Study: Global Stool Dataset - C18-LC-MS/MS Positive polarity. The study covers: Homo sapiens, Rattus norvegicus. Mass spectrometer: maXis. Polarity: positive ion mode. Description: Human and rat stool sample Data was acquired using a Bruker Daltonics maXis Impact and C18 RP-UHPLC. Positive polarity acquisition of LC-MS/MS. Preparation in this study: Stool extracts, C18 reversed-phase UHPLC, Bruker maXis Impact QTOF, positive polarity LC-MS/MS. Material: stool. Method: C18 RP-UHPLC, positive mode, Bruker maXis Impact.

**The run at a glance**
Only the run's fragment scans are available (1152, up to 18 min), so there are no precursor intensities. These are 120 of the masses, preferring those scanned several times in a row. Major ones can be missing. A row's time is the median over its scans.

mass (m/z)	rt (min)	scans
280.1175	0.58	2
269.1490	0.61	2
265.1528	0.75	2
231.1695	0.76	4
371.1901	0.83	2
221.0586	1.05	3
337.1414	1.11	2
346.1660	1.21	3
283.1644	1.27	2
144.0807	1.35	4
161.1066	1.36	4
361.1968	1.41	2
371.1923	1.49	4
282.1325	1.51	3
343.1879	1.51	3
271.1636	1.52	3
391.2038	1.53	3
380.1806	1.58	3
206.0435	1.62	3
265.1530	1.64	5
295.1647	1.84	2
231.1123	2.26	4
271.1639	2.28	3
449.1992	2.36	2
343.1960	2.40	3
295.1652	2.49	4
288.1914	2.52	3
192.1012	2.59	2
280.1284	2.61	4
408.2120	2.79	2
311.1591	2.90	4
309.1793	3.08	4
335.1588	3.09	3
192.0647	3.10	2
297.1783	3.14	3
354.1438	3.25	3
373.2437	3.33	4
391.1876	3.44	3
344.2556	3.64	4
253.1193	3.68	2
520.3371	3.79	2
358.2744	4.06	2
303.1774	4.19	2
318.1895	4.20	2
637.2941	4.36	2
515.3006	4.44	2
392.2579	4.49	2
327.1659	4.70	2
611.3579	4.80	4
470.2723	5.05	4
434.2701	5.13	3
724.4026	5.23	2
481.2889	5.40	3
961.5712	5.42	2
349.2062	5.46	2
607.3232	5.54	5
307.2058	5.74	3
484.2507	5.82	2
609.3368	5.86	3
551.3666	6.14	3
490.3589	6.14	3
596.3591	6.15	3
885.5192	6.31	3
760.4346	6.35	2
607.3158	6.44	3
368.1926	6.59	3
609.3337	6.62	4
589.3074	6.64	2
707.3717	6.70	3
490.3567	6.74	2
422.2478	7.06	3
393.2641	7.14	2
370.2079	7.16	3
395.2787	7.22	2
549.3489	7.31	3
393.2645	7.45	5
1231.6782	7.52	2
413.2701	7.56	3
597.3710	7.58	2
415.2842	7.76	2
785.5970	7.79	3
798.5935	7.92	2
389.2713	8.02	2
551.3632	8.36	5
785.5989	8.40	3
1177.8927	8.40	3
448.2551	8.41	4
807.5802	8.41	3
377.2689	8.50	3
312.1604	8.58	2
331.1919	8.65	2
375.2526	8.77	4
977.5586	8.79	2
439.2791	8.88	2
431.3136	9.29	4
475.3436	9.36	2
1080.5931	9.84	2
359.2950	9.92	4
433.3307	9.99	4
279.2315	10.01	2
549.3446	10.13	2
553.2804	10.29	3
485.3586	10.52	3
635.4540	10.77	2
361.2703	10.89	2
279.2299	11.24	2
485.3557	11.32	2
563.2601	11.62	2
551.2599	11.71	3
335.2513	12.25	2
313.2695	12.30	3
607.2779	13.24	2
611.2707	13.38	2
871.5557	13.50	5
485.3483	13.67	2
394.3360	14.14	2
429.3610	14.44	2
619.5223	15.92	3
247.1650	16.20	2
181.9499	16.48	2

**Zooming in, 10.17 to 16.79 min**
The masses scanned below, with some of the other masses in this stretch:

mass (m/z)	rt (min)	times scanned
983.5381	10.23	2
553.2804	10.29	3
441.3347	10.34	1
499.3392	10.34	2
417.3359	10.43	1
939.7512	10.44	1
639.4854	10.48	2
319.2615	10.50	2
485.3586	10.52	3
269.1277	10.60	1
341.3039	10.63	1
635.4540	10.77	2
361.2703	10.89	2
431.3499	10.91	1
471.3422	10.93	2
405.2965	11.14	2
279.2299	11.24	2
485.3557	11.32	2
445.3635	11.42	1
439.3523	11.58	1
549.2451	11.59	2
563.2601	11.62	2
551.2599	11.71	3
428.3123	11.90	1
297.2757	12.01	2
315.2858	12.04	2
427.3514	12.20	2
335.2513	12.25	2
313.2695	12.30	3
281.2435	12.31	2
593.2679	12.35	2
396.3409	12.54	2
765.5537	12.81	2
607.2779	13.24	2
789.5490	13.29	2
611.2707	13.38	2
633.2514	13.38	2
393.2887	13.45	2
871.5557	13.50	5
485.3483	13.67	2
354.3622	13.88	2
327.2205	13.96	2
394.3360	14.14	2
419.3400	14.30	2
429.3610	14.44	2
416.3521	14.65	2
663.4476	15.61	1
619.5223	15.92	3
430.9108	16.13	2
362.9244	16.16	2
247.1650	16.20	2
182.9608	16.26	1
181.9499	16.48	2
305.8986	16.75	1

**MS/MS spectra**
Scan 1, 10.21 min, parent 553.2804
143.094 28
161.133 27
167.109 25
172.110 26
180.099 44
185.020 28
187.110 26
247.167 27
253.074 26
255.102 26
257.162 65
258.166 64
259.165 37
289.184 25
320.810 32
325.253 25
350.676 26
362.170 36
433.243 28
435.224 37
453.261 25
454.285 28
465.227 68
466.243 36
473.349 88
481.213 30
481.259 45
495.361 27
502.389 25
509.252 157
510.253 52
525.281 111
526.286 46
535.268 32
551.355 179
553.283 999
Neutral losses: H2O to 535.268, CO to 525.281.

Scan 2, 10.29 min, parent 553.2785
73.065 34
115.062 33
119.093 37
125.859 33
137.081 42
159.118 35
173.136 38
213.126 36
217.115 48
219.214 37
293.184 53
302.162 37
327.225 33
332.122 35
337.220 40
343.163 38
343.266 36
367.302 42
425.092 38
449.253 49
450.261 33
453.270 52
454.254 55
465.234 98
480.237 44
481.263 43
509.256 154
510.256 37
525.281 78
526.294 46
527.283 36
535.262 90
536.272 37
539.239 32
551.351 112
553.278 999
Neutral losses: CO to 525.281. Small ions: 159.118 C12H15+.

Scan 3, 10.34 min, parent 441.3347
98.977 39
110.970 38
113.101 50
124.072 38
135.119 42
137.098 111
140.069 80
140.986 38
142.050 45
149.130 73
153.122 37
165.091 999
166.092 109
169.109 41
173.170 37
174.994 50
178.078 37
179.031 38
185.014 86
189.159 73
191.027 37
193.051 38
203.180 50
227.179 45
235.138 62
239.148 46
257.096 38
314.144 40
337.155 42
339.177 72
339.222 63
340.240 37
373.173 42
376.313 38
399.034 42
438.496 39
Tentative composition C24H45N2O5+.
Peak assignments: 142.050 C6H8NO3+; 165.091 C10H13O2+; 189.159 C9H21N2O2+; 203.180 C15H23+; 227.179 C17H23+

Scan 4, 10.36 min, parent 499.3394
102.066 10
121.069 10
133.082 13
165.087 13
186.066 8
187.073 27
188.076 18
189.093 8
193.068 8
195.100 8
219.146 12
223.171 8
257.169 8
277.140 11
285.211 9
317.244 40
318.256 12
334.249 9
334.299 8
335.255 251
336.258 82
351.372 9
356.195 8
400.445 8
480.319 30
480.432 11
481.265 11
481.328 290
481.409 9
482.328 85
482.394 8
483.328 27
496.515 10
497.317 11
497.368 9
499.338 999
Likely formula C29H48O5 ([M+Na]+, ion C29H48NaO5+). Likely class: Prenol lipids. This scan alone may not settle the call.
Peak assignments: 187.073 C10H12NaO2+; 317.244 C19H34NaO2+ (C10H14O3 lost); 335.255 C19H36NaO3+ (C10H12O2 lost); 481.328 C29H46NaO4+ (H2O lost); 499.338 precursor
Ranked candidates for C29H48O5 [M+Na]+: CC1=C(C)C(=O)C(CCC(C)(O)CCCC(C)CCCC(C)CCCC(C)C(=O)O)=C(C)C1=O 0.18; Cc1c(C)c2c(c(C)c1O)CCC(C)(CCCC(C)CCCC(C)(O)CCCC(C)C(=O)O)O2 (in silico) 0.13; none of these 0.69

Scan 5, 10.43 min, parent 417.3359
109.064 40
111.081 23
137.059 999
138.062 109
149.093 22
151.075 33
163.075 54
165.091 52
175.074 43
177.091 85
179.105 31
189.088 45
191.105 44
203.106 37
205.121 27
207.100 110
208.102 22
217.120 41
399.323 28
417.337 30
Tentative composition C27H45O3+.
Peak assignments: 109.064 C7H9O+; 137.059 C8H9O2+; 163.075 C10H11O2+; 165.091 C10H13O2+; 177.091 C11H13O2+; 207.100 C12H15O3+; 417.337 precursor

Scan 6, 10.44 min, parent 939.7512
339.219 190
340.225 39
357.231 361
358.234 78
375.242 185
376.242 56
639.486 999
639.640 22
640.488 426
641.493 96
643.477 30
The ion is C60H100NaO6+. Another ion of the same compound would help confirm this. Some main peaks are unassigned, so the spectrum may be mixed.

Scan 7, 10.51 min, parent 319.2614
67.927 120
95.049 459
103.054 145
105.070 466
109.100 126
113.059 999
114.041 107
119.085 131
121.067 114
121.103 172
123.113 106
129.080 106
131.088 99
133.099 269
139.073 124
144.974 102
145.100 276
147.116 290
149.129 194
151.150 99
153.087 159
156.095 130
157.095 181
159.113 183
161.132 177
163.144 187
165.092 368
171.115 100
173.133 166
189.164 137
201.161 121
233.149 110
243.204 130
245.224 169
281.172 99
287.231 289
Tentative formulas, best first: C16H35N2O4+, score 0.25. Small ions: 151.150 C11H19+.

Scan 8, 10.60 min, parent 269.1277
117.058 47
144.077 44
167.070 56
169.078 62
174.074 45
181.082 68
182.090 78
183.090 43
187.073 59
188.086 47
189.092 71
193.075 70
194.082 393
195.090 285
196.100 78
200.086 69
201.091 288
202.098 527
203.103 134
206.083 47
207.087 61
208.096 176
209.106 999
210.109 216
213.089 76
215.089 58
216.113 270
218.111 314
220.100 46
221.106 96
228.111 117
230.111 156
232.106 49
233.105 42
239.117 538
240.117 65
Neutral losses: CH2O to 239.117, C2H4O2 to 209.106.

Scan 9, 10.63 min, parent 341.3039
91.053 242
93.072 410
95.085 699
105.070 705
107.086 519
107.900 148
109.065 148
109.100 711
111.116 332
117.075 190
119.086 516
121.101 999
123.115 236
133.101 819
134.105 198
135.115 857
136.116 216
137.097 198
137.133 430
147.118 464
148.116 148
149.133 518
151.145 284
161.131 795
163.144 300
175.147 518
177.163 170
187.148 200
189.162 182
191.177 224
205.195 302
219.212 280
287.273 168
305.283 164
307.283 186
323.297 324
Likely formula C21H40O3 ([M+H]+, ion C21H41O3+).
Peak assignments: 95.085 C7H11+; 105.070 C8H9+; 107.086 C8H11+; 109.065 C7H9O+; 109.100 C8H13+; 111.116 C8H15+; 119.086 C9H11+; 121.101 C9H13+; 133.101 C10H13+; 137.097 C9H13O+; 137.133 C10H17+; 147.118 C11H15+; 149.133 C11H17+; 177.163 C13H21+; 187.148 C14H19+; 287.273 C21H35+ (3 H2O lost); 305.283 C21H37O+ (2 H2O lost); 323.297 C21H39O2+ (H2O lost)

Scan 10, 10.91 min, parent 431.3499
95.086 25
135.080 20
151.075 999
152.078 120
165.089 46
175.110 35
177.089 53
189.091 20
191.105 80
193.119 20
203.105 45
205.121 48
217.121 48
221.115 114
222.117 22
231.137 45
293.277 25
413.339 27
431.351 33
Tentative composition C28H47O3+. This scan alone may not settle the call.
Peak assignments: 151.075 C9H11O2+; 217.121 C14H17O2+; 231.137 C15H19O2+; 431.351 precursor

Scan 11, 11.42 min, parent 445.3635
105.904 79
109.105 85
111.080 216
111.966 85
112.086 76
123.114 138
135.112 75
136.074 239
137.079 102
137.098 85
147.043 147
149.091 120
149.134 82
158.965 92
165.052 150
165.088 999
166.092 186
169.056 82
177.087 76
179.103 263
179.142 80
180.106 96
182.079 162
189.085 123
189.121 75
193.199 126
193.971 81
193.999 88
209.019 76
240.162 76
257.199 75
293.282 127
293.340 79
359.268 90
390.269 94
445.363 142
Small ions: 149.134 C11H17+, 149.091 C5H13N2O3+.

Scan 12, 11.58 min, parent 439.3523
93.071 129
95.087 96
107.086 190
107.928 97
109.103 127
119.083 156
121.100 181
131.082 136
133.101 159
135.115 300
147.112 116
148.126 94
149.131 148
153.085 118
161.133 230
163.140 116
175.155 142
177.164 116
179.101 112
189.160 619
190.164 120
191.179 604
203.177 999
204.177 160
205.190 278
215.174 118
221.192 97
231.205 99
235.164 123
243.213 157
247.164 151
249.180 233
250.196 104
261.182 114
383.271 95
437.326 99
Small ions: 161.133 C12H17+, 147.112 C6H15N2O2+, 107.086 C8H11+, 95.087 C7H11+, 93.071 C7H9+.

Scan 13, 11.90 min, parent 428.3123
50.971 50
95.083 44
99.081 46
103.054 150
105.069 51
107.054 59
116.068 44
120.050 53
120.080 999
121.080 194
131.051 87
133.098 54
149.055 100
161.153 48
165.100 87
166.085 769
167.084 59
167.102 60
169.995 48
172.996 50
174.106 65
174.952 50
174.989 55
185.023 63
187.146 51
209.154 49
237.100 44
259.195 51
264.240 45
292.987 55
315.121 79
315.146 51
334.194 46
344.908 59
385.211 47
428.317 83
Tentative formulas, best first: C22H42N3O5+, score 0.16.

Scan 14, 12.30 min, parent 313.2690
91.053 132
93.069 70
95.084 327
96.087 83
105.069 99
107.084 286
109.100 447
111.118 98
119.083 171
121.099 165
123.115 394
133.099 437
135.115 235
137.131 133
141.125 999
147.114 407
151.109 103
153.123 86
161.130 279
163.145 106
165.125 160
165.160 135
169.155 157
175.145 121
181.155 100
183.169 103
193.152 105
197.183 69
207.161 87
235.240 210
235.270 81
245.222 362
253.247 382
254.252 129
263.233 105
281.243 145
Neutral losses: CH4O to 281.243, C2H4O2 to 253.247. Small ions: 111.118 C8H15+.

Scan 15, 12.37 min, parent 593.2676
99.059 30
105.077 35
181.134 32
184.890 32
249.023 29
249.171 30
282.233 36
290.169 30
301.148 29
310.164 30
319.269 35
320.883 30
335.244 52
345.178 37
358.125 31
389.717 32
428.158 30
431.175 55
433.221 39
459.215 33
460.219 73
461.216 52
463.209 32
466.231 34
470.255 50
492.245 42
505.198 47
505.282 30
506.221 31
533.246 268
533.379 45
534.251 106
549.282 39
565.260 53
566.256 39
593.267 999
Neutral losses: HCN to 566.256, C2H4O2 to 533.246.

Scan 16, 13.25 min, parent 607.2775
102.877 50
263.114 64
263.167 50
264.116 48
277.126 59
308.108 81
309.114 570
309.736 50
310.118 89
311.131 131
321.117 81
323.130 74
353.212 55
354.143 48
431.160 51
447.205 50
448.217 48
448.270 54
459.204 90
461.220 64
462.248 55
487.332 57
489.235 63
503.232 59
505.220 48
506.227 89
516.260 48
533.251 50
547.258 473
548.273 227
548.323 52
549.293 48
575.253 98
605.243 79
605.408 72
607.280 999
Neutral losses: CH4O to 575.253, C2H4O2 to 547.258, C6H10O4 to 461.220.

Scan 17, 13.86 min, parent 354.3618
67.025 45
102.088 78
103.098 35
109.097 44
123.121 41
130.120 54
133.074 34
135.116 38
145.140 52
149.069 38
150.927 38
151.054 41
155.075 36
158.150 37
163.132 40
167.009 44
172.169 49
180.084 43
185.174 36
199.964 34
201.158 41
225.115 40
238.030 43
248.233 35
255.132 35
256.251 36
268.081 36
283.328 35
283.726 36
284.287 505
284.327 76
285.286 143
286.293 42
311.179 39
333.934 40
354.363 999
Small ions: 103.098 C3H11N4+.

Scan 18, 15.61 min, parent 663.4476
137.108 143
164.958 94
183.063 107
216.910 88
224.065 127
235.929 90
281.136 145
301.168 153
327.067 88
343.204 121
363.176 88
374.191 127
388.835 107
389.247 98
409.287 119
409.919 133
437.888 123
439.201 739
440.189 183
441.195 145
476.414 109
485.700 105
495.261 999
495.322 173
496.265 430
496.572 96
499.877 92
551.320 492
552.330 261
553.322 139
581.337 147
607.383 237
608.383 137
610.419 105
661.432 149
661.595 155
Tentative formulas, best first: C38H63O9+, score 0.09. Neutral losses: C4H8 to 607.383. Small ions: 137.108 C8H13N2+.

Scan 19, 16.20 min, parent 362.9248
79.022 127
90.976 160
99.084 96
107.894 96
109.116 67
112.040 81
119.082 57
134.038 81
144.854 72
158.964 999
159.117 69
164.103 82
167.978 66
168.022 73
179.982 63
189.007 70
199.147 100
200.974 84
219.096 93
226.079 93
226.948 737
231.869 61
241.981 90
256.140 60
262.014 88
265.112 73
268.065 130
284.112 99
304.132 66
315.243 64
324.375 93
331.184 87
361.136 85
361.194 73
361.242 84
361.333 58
Small ions: 159.117 C12H15+, 112.040 C5H6NO2+.

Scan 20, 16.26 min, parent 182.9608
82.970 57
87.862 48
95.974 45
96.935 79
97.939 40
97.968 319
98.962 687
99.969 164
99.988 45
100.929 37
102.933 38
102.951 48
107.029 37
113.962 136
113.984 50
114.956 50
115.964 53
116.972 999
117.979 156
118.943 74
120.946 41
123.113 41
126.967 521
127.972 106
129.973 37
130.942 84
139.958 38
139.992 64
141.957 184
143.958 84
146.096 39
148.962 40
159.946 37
Likely inorganic or metal-containing ion.

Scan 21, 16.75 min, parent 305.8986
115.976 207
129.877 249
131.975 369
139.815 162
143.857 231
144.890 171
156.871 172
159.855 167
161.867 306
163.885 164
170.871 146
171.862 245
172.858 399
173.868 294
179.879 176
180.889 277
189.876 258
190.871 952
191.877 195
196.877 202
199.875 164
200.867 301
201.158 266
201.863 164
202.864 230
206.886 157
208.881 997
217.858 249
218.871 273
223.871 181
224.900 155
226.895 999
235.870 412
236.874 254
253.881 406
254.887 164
Likely inorganic or metal-containing ion. This scan alone may not settle the call.

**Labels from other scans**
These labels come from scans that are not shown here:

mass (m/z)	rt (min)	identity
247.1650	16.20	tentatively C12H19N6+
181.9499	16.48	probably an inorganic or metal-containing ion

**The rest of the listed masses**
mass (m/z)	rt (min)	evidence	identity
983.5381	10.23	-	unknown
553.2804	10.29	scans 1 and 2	unknown
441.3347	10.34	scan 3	tentatively C24H45N2O5+
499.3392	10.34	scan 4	probably C29H48O5 [M+Na]+
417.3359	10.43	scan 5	tentatively C27H45O3+
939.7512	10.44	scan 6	probably C60H100NaO6+ (the spectrum may be mixed)
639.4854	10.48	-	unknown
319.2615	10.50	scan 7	unknown
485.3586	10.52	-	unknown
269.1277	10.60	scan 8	unknown
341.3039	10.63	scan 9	probably C21H40O3 [M+H]+
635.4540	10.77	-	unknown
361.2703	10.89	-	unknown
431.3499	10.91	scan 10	tentatively C28H47O3+
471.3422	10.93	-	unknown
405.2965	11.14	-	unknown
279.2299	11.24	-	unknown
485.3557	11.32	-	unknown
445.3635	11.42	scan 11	unknown
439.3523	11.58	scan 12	unknown
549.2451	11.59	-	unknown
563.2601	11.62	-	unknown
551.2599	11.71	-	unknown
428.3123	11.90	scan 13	unknown
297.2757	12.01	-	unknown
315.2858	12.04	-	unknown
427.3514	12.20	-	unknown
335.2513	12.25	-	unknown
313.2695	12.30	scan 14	unknown
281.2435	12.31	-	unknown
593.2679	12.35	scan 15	unknown
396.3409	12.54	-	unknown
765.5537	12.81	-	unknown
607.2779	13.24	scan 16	unknown
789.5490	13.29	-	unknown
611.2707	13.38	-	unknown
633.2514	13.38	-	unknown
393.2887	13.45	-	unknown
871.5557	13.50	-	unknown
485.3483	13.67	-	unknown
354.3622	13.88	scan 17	unknown
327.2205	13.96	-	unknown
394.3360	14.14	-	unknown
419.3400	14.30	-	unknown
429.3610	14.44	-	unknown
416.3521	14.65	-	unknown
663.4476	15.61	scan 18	unknown
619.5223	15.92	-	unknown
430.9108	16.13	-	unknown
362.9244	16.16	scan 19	unknown
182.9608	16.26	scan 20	probably an inorganic or metal-containing ion
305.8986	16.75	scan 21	probably an inorganic or metal-containing ion